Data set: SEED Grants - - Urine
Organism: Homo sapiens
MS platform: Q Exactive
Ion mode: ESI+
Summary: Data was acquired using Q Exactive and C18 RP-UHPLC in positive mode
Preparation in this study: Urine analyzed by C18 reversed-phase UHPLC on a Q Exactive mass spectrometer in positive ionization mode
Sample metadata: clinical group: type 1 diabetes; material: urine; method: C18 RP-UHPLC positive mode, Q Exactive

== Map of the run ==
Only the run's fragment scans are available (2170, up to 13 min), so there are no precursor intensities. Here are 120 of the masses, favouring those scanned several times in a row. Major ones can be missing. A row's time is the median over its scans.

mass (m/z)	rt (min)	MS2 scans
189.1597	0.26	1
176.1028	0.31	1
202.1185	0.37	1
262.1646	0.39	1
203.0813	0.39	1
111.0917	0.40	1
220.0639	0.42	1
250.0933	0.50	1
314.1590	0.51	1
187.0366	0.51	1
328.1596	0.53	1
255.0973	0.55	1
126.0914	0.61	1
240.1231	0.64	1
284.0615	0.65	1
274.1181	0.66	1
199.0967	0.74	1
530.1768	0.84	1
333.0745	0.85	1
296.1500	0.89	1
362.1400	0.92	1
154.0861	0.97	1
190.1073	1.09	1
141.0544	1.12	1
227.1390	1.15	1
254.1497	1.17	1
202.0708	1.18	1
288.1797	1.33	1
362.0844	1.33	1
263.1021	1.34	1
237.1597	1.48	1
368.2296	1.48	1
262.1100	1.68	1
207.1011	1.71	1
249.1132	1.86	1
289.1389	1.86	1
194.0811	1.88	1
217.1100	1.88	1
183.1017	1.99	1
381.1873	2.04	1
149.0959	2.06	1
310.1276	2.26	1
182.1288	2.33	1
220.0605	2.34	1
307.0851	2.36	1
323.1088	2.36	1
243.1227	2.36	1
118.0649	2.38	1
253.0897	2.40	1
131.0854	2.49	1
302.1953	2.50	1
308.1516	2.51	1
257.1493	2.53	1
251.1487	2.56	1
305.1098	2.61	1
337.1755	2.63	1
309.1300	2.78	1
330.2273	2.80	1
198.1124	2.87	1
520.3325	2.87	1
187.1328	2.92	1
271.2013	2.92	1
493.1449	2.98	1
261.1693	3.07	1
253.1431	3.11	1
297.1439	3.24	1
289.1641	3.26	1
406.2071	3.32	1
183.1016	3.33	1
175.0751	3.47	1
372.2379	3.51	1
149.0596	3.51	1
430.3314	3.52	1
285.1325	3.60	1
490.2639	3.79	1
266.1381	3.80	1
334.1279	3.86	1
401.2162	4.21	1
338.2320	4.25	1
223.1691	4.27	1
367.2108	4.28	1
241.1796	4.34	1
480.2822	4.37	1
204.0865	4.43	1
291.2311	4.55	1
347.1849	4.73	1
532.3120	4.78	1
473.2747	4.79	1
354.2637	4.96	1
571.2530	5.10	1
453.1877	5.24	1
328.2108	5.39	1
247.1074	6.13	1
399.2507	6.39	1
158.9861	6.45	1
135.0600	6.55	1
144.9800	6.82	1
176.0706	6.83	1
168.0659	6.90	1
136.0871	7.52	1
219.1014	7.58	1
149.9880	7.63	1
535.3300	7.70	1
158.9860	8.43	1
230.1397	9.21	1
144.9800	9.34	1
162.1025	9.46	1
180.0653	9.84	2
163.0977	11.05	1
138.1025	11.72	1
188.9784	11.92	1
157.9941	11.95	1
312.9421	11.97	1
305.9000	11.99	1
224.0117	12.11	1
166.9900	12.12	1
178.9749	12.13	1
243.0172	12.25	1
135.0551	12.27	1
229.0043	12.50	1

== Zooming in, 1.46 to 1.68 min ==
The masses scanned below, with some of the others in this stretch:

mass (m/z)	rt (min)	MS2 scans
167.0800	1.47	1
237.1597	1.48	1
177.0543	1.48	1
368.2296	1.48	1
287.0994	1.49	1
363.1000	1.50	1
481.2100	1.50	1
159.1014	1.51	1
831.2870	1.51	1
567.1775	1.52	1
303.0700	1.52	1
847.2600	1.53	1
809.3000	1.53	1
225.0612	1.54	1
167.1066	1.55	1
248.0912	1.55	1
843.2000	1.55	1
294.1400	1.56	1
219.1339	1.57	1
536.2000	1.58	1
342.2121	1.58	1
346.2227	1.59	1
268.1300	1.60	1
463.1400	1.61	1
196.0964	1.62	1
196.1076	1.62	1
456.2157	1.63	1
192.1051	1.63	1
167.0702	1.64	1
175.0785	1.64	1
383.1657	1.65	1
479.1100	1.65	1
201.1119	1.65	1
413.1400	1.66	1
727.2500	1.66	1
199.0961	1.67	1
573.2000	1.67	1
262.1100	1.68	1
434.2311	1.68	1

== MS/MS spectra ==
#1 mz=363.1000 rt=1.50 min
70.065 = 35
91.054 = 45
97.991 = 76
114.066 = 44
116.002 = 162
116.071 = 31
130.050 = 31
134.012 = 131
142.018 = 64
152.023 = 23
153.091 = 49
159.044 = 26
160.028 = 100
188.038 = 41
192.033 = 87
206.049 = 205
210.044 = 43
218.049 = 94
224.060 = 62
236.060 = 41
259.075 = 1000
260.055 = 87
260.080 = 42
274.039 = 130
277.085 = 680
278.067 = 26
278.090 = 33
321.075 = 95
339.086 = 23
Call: Reads as calcium adduct ion (CaC14H19N4O5+). Estimated probability 0.53.

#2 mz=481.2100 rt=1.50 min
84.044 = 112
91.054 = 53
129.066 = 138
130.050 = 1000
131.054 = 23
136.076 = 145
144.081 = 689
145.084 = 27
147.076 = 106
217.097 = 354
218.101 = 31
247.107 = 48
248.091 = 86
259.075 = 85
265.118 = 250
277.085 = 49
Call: Low-mass fragments fit 147.076 C5H11N2O3+, 144.081 C10H10N+, 136.076 C8H10NO+, 130.050 C5H8NO3+, 129.066 C5H9N2O2+, 91.054 C7H7+, 84.044 C4H6NO+.

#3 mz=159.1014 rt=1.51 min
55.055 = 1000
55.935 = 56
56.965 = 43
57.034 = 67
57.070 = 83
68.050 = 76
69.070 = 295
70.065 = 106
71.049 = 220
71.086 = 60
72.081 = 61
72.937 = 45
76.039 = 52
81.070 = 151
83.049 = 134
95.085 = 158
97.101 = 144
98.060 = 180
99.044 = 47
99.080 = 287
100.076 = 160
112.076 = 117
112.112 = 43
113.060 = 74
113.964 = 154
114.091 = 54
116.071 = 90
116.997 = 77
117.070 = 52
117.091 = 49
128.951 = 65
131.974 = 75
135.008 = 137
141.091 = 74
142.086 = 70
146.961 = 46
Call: Mass differences fit C2H4O2 to 99.080, CH2O2 + H2O to 95.085. Low-mass fragments fit 116.071 C5H10NO2+, 114.091 C6H12NO+, 112.076 C6H10NO+, 97.101 C7H13+, 95.085 C7H11+, 83.049 C5H7O+, 81.070 C6H9+, 71.086 C5H11+, 71.049 C4H7O+, 69.070 C5H9+, 57.070 C4H9+, 57.034 C3H5O+, 55.055 C4H7+.

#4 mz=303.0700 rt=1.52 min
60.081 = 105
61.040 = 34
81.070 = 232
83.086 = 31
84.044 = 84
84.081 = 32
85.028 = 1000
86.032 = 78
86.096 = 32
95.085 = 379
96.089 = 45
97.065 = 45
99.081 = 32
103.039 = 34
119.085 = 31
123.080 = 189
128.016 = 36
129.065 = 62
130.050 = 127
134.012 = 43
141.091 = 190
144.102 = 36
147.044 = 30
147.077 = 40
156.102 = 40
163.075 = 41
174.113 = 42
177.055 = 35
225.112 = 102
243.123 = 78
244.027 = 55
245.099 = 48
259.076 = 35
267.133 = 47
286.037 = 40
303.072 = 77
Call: Low-mass fragments fit 130.050 C5H8NO3+, 129.065 C5H9N2O2+, 95.085 C7H11+, 85.028 C4H5O2+, 84.044 C4H6NO+, 81.070 C6H9+, 60.081 C3H10N+. Possible markers: 85.028 (the acylcarnitine marker).

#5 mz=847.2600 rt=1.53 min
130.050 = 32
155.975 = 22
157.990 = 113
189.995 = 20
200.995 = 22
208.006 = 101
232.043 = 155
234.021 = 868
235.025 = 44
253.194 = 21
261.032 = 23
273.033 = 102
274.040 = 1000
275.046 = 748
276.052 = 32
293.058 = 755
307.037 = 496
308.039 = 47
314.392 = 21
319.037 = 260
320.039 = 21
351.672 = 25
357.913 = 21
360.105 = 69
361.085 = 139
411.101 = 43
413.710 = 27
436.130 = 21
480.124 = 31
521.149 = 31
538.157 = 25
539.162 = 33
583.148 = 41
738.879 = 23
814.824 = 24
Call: Tentatively N6-Threonylcarbamoyladenosine, CC(O)C(NC(=O)Nc1ncnc2c1ncn2C1OC(CO)C(O)C1O)C(=O)O or a related isomer (C15H20N6O8, [2M+Na]+). This ion alone may not settle the call. Estimated probability 0.60.

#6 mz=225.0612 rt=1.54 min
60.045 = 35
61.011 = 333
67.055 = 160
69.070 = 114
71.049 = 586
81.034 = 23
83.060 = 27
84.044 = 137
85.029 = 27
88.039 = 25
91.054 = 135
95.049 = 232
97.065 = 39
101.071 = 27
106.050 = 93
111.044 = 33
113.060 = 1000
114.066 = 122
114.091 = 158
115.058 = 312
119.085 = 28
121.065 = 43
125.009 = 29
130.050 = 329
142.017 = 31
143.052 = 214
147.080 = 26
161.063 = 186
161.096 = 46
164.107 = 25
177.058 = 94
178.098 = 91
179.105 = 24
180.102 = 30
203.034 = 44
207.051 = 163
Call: Ion C8H17O3S2+, likely [M+H]+ of C8H16O3S2; structure open. Estimated probability 0.77.
Annotated peaks:
- 207.051 C8H15O2S2+ (H2O lost)
- 177.058 C7H13O3S+ (CH4S lost)
- 161.063 C7H13O2S+ (CH4OS lost)
- 143.052 C7H11OS+
- 121.065 C8H9O+
- 115.058 C6H11S+
- 113.060 C6H9O2+
- 95.049 C6H7O+
- 91.054 C7H7+
- 71.049 C4H7O+
- 69.070 C5H9+
- 67.055 C5H7+
- 61.011 C2H5S+

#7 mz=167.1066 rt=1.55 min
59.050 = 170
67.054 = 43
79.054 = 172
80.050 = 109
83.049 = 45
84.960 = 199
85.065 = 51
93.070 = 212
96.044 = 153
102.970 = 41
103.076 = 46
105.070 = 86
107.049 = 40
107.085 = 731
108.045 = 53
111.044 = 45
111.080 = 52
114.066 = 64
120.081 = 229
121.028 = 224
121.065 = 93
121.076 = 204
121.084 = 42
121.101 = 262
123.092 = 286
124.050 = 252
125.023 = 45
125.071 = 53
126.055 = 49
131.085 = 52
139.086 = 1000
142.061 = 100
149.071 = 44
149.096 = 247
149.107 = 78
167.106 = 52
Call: Mass differences fit H2O to 149.096, CH2O2 to 121.101, C2H4O2 to 107.085. Low-mass fragments fit 149.096 C10H13O+, 124.050 C5H6N3O+, 123.092 C7H11N2+, 121.101 C9H13+, 121.076 C7H9N2+, 121.065 C8H9O+, 120.081 C8H10N+, 114.066 C4H8N3O+, 108.045 C6H6NO+, 107.085 C8H11+, 105.070 C8H9+, 93.070 C7H9+, 85.065 C5H9O+, 79.054 C6H7+, 59.050 C3H7O+. Possible markers: 120.081 (phenylalanine immonium).

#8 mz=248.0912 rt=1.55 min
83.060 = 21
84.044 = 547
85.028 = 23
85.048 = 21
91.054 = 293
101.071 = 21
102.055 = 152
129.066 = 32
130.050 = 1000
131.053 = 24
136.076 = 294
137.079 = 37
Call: Tentatively N-Phenylacetylglutamic acid, O=C(O)CCC(NC(=O)Cc1ccccc1)C(=O)O or a related isomer (C13H15NO5, [M+H-H2O]+). Estimated probability 0.63. Likely class: Carboxylic acids and derivatives.
Annotated peaks:
- 136.076 C8H10NO+
- 130.050 C5H8NO3+
- 102.055 C4H8NO2+
- 91.054 C7H7+
- 84.044 C4H6NO+
Candidates for C13H15NO5 [M+H-H2O]+, with the chance of each:
- N-Phenylacetylglutamic acid, O=C(O)CCC(NC(=O)Cc1ccccc1)C(=O)O: 45%
- other: 55%

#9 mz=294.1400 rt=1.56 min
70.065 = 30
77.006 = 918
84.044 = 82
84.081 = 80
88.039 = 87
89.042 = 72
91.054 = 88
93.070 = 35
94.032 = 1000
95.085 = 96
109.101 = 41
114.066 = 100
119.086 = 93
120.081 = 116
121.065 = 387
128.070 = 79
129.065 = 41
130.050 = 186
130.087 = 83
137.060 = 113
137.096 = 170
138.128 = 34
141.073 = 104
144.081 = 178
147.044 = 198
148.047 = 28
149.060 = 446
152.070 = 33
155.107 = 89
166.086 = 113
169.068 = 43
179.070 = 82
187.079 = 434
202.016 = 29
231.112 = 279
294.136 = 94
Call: Low-mass fragments fit 114.066 C4H8N3O+, 91.054 C7H7+, 88.039 C3H6NO2+, 84.081 C5H10N+, 84.044 C4H6NO+.

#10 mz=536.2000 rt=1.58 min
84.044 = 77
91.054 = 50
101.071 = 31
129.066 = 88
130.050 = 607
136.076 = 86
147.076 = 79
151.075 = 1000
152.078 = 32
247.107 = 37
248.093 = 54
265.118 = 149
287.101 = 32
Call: Low-mass fragments fit 147.076 C5H11N2O3+, 136.076 C8H10NO+, 130.050 C5H8NO3+, 129.066 C5H9N2O2+, 91.054 C7H7+, 84.044 C4H6NO+.

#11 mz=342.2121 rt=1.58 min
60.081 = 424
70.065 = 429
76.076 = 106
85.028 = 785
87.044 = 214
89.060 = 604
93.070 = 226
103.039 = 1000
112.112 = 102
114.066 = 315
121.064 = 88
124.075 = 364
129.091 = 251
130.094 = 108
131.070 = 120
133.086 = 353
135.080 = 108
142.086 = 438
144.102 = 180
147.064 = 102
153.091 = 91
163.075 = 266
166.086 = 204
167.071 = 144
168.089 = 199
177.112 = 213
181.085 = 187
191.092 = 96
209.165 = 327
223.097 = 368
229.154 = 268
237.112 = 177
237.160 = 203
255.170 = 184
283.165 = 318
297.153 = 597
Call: Composition C14H32NO8+; not identified further. A better scan would help confirm this. Estimated probability 0.93.
Annotated peaks:
- 297.153 C12H25O8+ (C2H7N lost)
- 181.085 C10H13O3+
- 177.112 C8H17O4+
- 167.071 C9H11O3+
- 166.086 C9H12NO2+
- 163.075 C10H11O2+
- 153.091 C9H13O2+
- 147.064 C6H11O4+
- 135.080 C9H11O+
- 133.086 C6H13O3+
- 131.070 C6H11O3+
- 129.091 C7H13O2+
- 121.064 C8H9O+
- 103.039 C4H7O3+
- 93.070 C7H9+
- 89.060 C4H9O2+
- 87.044 C4H7O2+
- 85.028 C4H5O2+

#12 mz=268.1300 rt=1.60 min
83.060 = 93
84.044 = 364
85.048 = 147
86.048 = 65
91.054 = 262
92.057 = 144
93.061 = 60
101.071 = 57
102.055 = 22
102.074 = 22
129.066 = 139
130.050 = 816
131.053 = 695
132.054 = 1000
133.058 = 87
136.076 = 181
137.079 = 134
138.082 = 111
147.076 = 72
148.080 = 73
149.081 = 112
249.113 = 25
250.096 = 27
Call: Low-mass fragments fit 147.076 C5H11N2O3+, 136.076 C8H10NO+, 130.050 C5H8NO3+, 129.066 C5H9N2O2+, 101.071 C4H9N2O+, 91.054 C7H7+, 84.044 C4H6NO+, 83.060 C4H7N2+. Possible markers: 136.076 (tyrosine immonium), 91.054 (benzyl or tropylium), 84.044 (glutamate or glutamine fragment).

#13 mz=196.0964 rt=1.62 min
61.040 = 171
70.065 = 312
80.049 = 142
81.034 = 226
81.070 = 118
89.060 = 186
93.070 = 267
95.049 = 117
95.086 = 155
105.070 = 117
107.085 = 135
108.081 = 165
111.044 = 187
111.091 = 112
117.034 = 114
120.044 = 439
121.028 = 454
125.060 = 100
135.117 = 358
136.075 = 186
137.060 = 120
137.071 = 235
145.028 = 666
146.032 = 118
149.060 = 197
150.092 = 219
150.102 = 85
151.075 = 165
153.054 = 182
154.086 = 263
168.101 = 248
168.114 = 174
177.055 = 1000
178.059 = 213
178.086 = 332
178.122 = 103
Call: Ion formula probably C10H14NO3+. Estimated probability 0.86.
Annotated peaks:
- 178.086 C10H12NO2+ (H2O lost)
- 154.086 C8H12NO2+ (C2H2O lost)
- 153.054 C8H9O3+ (C2H5N lost)
- 151.075 C9H11O2+ (CH3NO lost)
- 150.092 C9H12NO+ (CH2O2 lost)
- 149.060 C9H9O2+ (CH5NO lost)
- 137.060 C8H9O2+ (C2H5NO lost)
- 136.075 C8H10NO+ (C2H4O2 lost)
- 125.060 C7H9O2+ (C3H5NO lost)
- 121.028 C7H5O2+ (C3H9NO lost)
- 120.044 C7H6NO+ (C3H8O2 lost)
- 117.034 C8H5O+
- 111.044 C6H7O2+ (C4H7NO lost)
- 108.081 C7H10N+ (C3H4O3 lost)
- 107.085 C8H11+ (C2H3NO3 lost)
- 105.070 C8H9+ (C2H5NO3 lost)
- 95.086 C7H11+
- 95.049 C6H7O+
- 93.070 C7H9+
- 89.060 C4H9O2+
- 81.070 C6H9+
- 81.034 C5H5O+
- 80.049 C5H6N+
- 70.065 C4H8N+

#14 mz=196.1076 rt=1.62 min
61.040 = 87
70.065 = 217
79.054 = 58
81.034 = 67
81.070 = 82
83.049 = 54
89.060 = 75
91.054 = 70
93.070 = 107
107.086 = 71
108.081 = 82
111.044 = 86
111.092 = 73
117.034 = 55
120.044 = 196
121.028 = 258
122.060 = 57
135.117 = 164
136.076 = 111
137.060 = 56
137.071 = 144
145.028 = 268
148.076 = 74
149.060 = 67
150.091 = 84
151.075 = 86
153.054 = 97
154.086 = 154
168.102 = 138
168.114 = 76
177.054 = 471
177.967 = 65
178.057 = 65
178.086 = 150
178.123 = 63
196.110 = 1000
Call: Mass differences fit CO to 168.114. Low-mass fragments fit 154.086 C8H12NO2+, 135.117 C10H15+, 111.092 C6H11N2+, 108.081 C7H10N+, 93.070 C7H9+, 91.054 C7H7+, 89.060 C4H9O2+, 83.049 C5H7O+, 81.070 C6H9+, 81.034 C5H5O+, 79.054 C6H7+, 70.065 C4H8N+. Possible markers: 89.060 (polyethylene glycol unit), 70.065 (proline immonium).

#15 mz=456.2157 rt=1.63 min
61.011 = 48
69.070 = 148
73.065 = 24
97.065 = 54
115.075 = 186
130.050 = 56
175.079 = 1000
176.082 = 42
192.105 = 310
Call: Low-mass fragments fit 130.050 C5H8NO3+, 69.070 C5H9+. Candidate ion formulas, none certain: C21H34N3O6S+, score 0.46.

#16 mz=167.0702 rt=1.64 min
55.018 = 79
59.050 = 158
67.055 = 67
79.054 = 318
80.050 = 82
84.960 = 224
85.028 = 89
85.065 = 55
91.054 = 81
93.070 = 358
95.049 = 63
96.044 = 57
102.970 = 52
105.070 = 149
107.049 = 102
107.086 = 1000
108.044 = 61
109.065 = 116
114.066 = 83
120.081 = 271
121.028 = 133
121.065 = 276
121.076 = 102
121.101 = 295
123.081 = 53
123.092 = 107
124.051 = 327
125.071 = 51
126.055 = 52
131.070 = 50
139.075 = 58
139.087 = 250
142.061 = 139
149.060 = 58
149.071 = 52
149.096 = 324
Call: Mass differences fit CH2O2 to 121.065, C2H6O to 121.028, C2H4O2 to 107.049, C2H2O3 to 93.070. Low-mass fragments fit 126.055 C6H8NO2+, 125.071 C6H9N2O+, 123.081 C8H11O+, 121.076 C7H9N2+, 121.065 C8H9O+, 108.044 C6H6NO+, 107.086 C8H11+, 105.070 C8H9+, 93.070 C7H9+, 91.054 C7H7+, 85.028 C4H5O2+, 79.054 C6H7+, 67.055 C5H7+, 59.050 C3H7O+, 55.018 C3H3O+.

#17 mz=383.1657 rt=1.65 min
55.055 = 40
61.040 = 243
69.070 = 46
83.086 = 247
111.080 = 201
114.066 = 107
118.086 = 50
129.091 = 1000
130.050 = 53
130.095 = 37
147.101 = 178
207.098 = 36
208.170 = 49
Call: Candidate ion formulas, none certain: C14H27N2O10+, score 0.59. Top candidate: [M+H]+ of C14H26N2O10. Assuming C14H27N2O10+: peaks explained: 208.170 C13H22NO+, 147.101 C7H15O3+, 130.050 C5H8NO3+, 129.091 C7H13O2+, 118.086 C5H12NO2+, 111.080 C7H11O+, 83.086 C6H11+, 69.070 C5H9+.

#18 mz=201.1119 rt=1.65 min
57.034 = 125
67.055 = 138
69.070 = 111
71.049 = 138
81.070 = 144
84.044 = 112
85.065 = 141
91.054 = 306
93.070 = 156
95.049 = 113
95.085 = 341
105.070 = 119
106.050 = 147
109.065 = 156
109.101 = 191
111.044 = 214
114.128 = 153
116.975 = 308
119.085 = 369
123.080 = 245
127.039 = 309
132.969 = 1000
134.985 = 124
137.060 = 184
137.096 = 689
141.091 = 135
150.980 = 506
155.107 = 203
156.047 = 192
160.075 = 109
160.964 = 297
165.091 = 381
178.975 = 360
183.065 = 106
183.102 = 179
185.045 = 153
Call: Ion C10H17O4+, likely [M+H]+ of C10H16O4; structure open. Estimated probability 0.83.
Annotated peaks:
- 183.102 C10H15O3+ (H2O lost)
- 165.091 C10H13O2+ (2 H2O lost)
- 155.107 C9H15O2+ (CH2O2 lost)
- 141.091 C8H13O2+ (C2H4O2 lost)
- 137.096 C9H13O+ (CH2O2 + H2O lost)
- 137.060 C8H9O2+
- 127.039 C6H7O3+ (C4H10O lost)
- 123.080 C8H11O+ (C2H6O3 lost)
- 119.085 C9H11+
- 111.044 C6H7O2+ (C4H10O2 lost)
- 109.101 C8H13+ (C2H4O4 lost)
- 109.065 C7H9O+ (C3H8O3 lost)
- 105.070 C8H9+
- 95.085 C7H11+
- 95.049 C6H7O+
- 93.070 C7H9+
- 91.054 C7H7+
- 85.065 C5H9O+
- 81.070 C6H9+
- 71.049 C4H7O+
- 69.070 C5H9+
- 67.055 C5H7+
- 57.034 C3H5O+

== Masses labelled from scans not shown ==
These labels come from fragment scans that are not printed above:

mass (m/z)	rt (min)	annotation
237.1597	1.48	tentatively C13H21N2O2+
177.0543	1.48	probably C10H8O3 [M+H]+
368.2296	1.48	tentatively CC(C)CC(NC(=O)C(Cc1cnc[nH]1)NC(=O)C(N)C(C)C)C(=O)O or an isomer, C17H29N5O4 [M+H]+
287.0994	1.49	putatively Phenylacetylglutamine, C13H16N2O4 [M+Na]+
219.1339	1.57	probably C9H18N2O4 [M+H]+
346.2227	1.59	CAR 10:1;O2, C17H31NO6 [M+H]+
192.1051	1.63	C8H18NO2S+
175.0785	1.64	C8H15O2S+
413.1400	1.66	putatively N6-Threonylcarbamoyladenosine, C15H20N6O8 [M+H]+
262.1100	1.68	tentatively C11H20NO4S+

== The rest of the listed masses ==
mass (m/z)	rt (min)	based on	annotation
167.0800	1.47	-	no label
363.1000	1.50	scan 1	probably a calcium adduct ion
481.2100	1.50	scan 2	no label
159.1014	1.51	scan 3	no label
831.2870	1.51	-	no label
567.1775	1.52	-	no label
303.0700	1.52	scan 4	no label
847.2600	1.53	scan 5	tentatively N6-Threonylcarbamoyladenosine or an isomer, C15H20N6O8 [2M+Na]+
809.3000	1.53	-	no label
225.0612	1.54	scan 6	probably C8H16O3S2 [M+H]+
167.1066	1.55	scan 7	no label
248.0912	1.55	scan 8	tentatively N-Phenylacetylglutamic acid or an isomer, C13H15NO5 [M+H-H2O]+
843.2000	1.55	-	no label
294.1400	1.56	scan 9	no label
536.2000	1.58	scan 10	no label
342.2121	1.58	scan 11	probably C14H32NO8+
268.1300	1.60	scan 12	no label
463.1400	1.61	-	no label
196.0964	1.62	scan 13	tentatively C10H14NO3+
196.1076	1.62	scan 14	no label
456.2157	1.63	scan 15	no label
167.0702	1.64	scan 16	no label
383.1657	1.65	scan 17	no label
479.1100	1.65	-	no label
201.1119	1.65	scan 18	probably C10H16O4 [M+H]+
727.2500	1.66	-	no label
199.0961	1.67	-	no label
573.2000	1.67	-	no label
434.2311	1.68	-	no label